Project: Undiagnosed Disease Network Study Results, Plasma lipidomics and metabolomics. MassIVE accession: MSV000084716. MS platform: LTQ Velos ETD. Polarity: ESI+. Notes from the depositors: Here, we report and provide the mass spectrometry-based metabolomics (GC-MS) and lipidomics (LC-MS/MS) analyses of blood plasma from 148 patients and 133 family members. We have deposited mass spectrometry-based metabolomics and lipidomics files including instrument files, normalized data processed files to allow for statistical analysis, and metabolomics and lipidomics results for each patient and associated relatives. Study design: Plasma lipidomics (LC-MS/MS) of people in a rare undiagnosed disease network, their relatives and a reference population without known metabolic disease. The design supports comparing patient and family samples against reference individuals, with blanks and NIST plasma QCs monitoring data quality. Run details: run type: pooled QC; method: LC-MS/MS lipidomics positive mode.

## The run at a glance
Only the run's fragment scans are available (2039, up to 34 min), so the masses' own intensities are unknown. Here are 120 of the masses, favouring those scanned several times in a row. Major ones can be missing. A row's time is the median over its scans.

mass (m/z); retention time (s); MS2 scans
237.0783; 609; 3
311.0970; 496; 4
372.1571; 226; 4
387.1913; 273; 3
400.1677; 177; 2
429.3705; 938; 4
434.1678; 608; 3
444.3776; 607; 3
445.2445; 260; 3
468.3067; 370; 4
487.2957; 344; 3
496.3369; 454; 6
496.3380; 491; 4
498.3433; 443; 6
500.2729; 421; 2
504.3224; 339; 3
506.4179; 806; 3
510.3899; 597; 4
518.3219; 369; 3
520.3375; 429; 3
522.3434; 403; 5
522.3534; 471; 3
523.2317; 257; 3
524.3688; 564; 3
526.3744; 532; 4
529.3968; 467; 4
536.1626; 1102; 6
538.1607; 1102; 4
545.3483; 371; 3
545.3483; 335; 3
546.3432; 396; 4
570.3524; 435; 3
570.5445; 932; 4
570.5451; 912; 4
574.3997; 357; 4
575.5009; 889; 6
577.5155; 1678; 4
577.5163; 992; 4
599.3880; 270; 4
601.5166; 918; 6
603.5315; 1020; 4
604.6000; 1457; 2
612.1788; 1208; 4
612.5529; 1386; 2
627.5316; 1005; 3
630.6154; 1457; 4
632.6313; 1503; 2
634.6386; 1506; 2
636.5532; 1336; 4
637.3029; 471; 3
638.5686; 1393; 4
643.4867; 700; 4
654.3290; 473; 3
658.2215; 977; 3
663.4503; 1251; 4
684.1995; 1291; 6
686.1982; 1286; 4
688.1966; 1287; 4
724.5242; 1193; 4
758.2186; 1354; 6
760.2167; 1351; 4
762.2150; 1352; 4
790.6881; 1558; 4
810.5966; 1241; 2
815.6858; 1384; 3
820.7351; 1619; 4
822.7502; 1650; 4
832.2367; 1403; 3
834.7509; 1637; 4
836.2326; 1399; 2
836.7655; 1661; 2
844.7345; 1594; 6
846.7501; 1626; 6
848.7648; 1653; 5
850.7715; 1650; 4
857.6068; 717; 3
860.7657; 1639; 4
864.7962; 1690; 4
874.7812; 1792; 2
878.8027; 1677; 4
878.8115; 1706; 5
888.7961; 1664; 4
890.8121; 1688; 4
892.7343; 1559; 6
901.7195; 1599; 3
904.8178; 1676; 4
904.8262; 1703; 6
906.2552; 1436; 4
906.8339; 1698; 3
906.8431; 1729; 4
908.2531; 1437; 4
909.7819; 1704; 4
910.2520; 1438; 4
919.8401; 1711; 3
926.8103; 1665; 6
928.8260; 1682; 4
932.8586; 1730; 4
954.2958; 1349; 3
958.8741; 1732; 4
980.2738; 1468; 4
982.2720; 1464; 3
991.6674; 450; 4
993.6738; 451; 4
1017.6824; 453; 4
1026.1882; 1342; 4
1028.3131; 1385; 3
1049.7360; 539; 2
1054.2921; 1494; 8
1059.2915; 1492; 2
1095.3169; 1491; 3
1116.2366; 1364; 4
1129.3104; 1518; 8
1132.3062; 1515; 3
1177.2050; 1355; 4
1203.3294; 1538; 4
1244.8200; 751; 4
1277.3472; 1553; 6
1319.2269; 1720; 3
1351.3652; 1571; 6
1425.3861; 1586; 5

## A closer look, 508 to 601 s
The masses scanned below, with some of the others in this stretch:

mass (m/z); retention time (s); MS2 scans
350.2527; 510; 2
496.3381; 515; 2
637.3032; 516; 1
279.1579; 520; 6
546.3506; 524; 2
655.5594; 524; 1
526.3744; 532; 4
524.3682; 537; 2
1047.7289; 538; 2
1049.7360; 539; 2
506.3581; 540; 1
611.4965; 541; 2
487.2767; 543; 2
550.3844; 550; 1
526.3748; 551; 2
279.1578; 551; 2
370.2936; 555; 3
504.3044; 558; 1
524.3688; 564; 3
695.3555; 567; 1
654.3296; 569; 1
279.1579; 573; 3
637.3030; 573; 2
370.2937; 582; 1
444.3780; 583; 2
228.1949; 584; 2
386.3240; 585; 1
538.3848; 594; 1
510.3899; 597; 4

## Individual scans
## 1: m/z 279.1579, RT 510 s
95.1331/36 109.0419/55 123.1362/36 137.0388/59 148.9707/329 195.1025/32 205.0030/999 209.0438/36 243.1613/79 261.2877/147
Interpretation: Ion formula C16H23O4+; adduct and structure open. This scan alone may not settle the call. Some main peaks are unassigned, so the spectrum may be mixed.

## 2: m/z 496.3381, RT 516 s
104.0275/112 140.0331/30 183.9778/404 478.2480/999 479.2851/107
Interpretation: Ion formula probably C24H51NO7P+. This scan alone may not settle the call. Some main peaks are unassigned, so the spectrum may be mixed.

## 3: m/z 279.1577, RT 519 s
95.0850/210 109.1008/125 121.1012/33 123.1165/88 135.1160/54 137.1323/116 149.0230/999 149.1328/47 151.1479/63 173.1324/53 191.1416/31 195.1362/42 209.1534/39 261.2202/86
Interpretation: Likely formula C16H22O4 ([M+H]+, ion C16H23O4+). Estimated probability 0.98.
Fragment ions: 173.1324 = C13H17+ loss of C3H6O4; 151.1479 = C11H19+ loss of C5H4O4; 149.1328 = C11H17+ loss of C5H6O4; 149.0230 = C8H5O3+ loss of C8H18O; 137.1323 = C10H17+ loss of C6H6O4; 135.1160 = C10H15+ loss of C6H8O4; 123.1165 = C9H15+ loss of C7H8O4; 109.1008 = C8H13+ loss of C8H10O4; 95.0850 = C7H11+ loss of C9H12O4

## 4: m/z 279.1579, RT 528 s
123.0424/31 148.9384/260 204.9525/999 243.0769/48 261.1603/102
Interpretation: Ion formula C16H23O4+; adduct and structure open. This scan alone may not settle the call. Some main peaks are unassigned, so the spectrum may be mixed.

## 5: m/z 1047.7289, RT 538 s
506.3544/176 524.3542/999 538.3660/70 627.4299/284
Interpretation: Ion formula C52H109N2O14P2+; adduct and structure open. This scan alone may not settle the call. Some main peaks are unassigned, so the spectrum may be mixed.

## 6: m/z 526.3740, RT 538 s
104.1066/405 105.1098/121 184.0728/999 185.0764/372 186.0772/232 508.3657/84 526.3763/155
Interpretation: Ion formula C26H55NO7P+; adduct and structure open. What was isolated is the M+2 isotope of that ion. Estimated probability 0.91.

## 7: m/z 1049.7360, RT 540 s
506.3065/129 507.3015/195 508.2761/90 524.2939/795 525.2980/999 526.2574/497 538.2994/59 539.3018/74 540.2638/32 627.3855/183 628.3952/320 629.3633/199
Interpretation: Ion formula probably C52H109N2O14P2+. What was isolated is the M+2 isotope of that ion.

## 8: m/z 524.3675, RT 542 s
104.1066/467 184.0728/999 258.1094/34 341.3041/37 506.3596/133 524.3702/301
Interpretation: lysophosphatidylcholine; LPC 18:0; C26H54NO7P; [M+H]+.
Fragment ions: 524.3702 = precursor; 506.3596 = C26H53NO6P+ loss of H2O; 184.0728 = C5H15NO4P+; 104.1066 = C5H14NO+

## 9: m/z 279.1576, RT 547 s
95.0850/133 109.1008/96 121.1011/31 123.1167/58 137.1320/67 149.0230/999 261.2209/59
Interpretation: Likely formula C16H22O4 ([M+H]+, ion C16H23O4+). Estimated probability 0.95.
Fragment ions: 149.0230 = C8H5O3+ loss of C8H18O; 137.1320 = C10H17+ loss of C6H6O4; 123.1167 = C9H15+ loss of C7H8O4; 109.1008 = C8H13+ loss of C8H10O4; 95.0850 = C7H11+ loss of C9H12O4

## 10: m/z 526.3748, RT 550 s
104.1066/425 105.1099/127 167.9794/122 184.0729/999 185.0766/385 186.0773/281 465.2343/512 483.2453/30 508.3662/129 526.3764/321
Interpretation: Ion formula C26H55NO7P+; adduct and structure open. What was isolated is the M+2 isotope of that ion.

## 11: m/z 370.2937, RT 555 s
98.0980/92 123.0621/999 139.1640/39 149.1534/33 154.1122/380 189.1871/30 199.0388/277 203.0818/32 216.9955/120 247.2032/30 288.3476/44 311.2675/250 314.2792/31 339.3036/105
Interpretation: Ion formula probably C21H40NO4+. This scan alone may not settle the call. Some main peaks are unassigned, so the spectrum may be mixed.

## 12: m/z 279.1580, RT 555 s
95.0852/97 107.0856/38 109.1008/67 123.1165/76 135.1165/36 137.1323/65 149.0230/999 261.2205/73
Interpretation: Tentatively Dibutyl phthalate, CCCCOC(=O)c1ccccc1C(=O)OCCCC or a related isomer (C16H22O4, [M+H]+). Estimated probability 0.50.
Fragment ions: 149.0230 = C8H5O3+ loss of C8H18O; 137.1323 = C10H17+ loss of C6H6O4; 123.1165 = C9H15+ loss of C7H8O4; 109.1008 = C8H13+ loss of C8H10O4; 95.0852 = C7H11+ loss of C9H12O4

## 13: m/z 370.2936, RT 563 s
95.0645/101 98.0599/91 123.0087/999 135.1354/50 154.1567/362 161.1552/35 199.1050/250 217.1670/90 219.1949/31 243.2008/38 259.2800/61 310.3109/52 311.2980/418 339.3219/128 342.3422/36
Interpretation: Ion formula probably C21H40NO4+. This scan alone may not settle the call.

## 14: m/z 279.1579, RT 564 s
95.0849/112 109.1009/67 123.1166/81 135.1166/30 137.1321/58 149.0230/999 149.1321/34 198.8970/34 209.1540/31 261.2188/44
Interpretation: Tentatively Dibutyl phthalate, CCCCOC(=O)c1ccccc1C(=O)OCCCC or a related isomer (C16H22O4, [M+H]+). Estimated probability 0.50.
Fragment ions: 149.0230 = C8H5O3+ loss of C8H18O; 137.1321 = C10H17+ loss of C6H6O4; 123.1166 = C9H15+ loss of C7H8O4; 109.1009 = C8H13+ loss of C8H10O4; 95.0849 = C7H11+ loss of C9H12O4

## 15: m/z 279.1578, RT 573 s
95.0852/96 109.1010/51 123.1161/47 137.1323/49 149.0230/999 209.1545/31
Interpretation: Tentatively Dibutyl phthalate, CCCCOC(=O)c1ccccc1C(=O)OCCCC or a related isomer (C16H22O4, [M+H]+). Estimated probability 0.51. Likely class: Benzene and substituted derivatives.
Fragment ions: 149.0230 = C8H5O3+ loss of C8H18O; 137.1323 = C10H17+ loss of C6H6O4; 123.1161 = C9H15+ loss of C7H8O4; 109.1010 = C8H13+ loss of C8H10O4; 95.0852 = C7H11+ loss of C9H12O4

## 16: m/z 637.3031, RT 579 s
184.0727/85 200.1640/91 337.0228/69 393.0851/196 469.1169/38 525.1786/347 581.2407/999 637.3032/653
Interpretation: Tentatively CC(C)(C)c1ccc(OP2(=O)OCC3(CO2)COP(=O)(Oc2ccc(C(C)(C)C)cc2C(C)(C)C)OC3)c(C(C)(C)C)c1 (C33H50O8P2, [M+H]+). This scan alone may not settle the call. Estimated probability 0.57.
Structure candidates for C33H50O8P2 [M+H]+, most likely first: CC(C)(C)c1ccc(OP2(=O)OCC3(CO2)COP(=O)(Oc2ccc(C(C)(C)C)cc2C(C)(C)C)OC3)c(C(C)(C)C)c1 57%; something else 43%
Fragment ions: 637.3032 = precursor; 581.2407 = C29H43O8P2+ loss of C4H8; 525.1786 = C25H35O8P2+ loss of C8H16; 393.0851 = C15H23O8P2+; 337.0228 = C11H15O8P2+

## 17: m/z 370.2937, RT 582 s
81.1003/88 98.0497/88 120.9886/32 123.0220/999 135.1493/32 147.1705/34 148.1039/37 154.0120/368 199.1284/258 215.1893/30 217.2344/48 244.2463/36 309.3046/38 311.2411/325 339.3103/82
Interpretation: Ion formula probably C21H40NO4+. This scan alone may not settle the call.

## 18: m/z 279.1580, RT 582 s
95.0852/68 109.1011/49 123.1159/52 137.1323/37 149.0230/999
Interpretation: Tentatively Dibutyl phthalate, CCCCOC(=O)c1ccccc1C(=O)OCCCC or a related isomer (C16H22O4, [M+H]+). Estimated probability 0.51.
Fragment ions: 149.0230 = C8H5O3+ loss of C8H18O; 123.1159 = C9H15+ loss of C7H8O4; 109.1011 = C8H13+ loss of C8H10O4; 95.0852 = C7H11+ loss of C9H12O4

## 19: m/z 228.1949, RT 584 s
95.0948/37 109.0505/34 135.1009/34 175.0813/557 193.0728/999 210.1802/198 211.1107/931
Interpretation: Ion formula probably C13H26NO2+. This scan alone may not settle the call. Some main peaks are unassigned, so the spectrum may be mixed.

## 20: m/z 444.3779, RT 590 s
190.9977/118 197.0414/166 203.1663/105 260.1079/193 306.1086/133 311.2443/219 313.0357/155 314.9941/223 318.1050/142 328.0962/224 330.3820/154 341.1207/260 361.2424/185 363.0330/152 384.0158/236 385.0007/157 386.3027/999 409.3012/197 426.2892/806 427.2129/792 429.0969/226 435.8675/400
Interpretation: Likely siloxane background ion. This scan alone may not settle the call. Estimated probability 0.93.

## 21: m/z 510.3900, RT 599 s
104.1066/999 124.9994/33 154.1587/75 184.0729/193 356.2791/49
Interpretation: Probably LPC O-18:0, C26H56NO6P, as [M+H]+. Estimated probability 0.74.
Fragment ions: 184.0729 = C5H15NO4P+; 154.1587 = C10H20N+; 104.1066 = C5H14NO+

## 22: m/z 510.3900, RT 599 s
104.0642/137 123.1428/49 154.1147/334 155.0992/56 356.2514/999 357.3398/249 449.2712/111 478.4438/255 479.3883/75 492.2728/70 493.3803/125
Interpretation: Ion formula probably C26H57NO6P+. This scan alone may not settle the call.

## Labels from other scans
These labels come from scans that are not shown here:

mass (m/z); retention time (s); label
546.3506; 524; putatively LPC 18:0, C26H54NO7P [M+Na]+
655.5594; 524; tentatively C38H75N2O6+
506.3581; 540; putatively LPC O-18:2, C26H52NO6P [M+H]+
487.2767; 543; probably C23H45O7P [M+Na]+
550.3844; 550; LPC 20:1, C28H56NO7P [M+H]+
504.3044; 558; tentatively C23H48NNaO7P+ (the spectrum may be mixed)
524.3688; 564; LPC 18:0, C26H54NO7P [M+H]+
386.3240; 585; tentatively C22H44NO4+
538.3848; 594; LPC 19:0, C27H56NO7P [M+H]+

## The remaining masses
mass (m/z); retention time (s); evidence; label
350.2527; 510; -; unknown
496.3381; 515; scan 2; tentatively C24H51NO7P+ (the spectrum may be mixed)
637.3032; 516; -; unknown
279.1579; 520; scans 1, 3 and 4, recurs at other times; probably C16H22O4 [M+H]+ (perhaps background, or a peak's tail)
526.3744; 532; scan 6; perhaps an isotope peak of C26H55NO7P+
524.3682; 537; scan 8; LPC 18:0, C26H54NO7P [M+H]+
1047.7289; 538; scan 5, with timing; probably [2M+H]+ of the molecule that gives 524.3682 (LPC 18:0)
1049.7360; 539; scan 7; perhaps an isotope peak of C52H109N2O14P2+
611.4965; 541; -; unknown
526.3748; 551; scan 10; perhaps an isotope peak of C26H55NO7P+
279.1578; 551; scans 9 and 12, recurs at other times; tentatively Dibutyl phthalate or an isomer, C16H22O4 [M+H]+, usually a lab contaminant (perhaps background, or a peak's tail)
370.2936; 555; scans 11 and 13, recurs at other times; tentatively C21H40NO4+ (the spectrum may be mixed) (perhaps background, or a peak's tail)
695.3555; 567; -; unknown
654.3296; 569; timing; probably [M+NH4]+ of the molecule that gives 637.3030 (C33H50O8P2), usually a lab contaminant
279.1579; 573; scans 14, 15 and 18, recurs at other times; tentatively Dibutyl phthalate or an isomer, C16H22O4 [M+H]+, usually a lab contaminant (perhaps background, or a peak's tail)
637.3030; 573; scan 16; tentatively CC(C)(C)c1ccc(OP2(=O)OCC3(CO2)COP(=O)(Oc2ccc(C(C)(C)C)cc2C(C)(C)C)OC3)c(C(C)(C)C)c1, C33H50O8P2 [M+H]+, usually a lab contaminant
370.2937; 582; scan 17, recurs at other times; tentatively C21H40NO4+ (perhaps background, or a peak's tail)
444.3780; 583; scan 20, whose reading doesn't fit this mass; unknown
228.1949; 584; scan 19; tentatively C13H26NO2+ (the spectrum may be mixed)
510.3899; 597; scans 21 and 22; likely LPC O-18:0, C26H56NO6P [M+H]+

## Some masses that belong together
- At 537 s, 2 masses probably come from one molecule, LPC 18:0 (C26H54NO7P): 524.3682 [M+H]+ and 1047.7289 [2M+H]+.
- At 573 s, 2 masses probably come from one molecule, tentatively CC(C)(C)c1ccc(OP2(=O)OCC3(CO2)COP(=O)(Oc2ccc(C(C)(C)C)cc2C(C)(C)C)OC3)c(C(C)(C)C)c1 (C33H50O8P2), usually a lab contaminant: 637.3030 [M+H]+ and 654.3296 [M+NH4]+.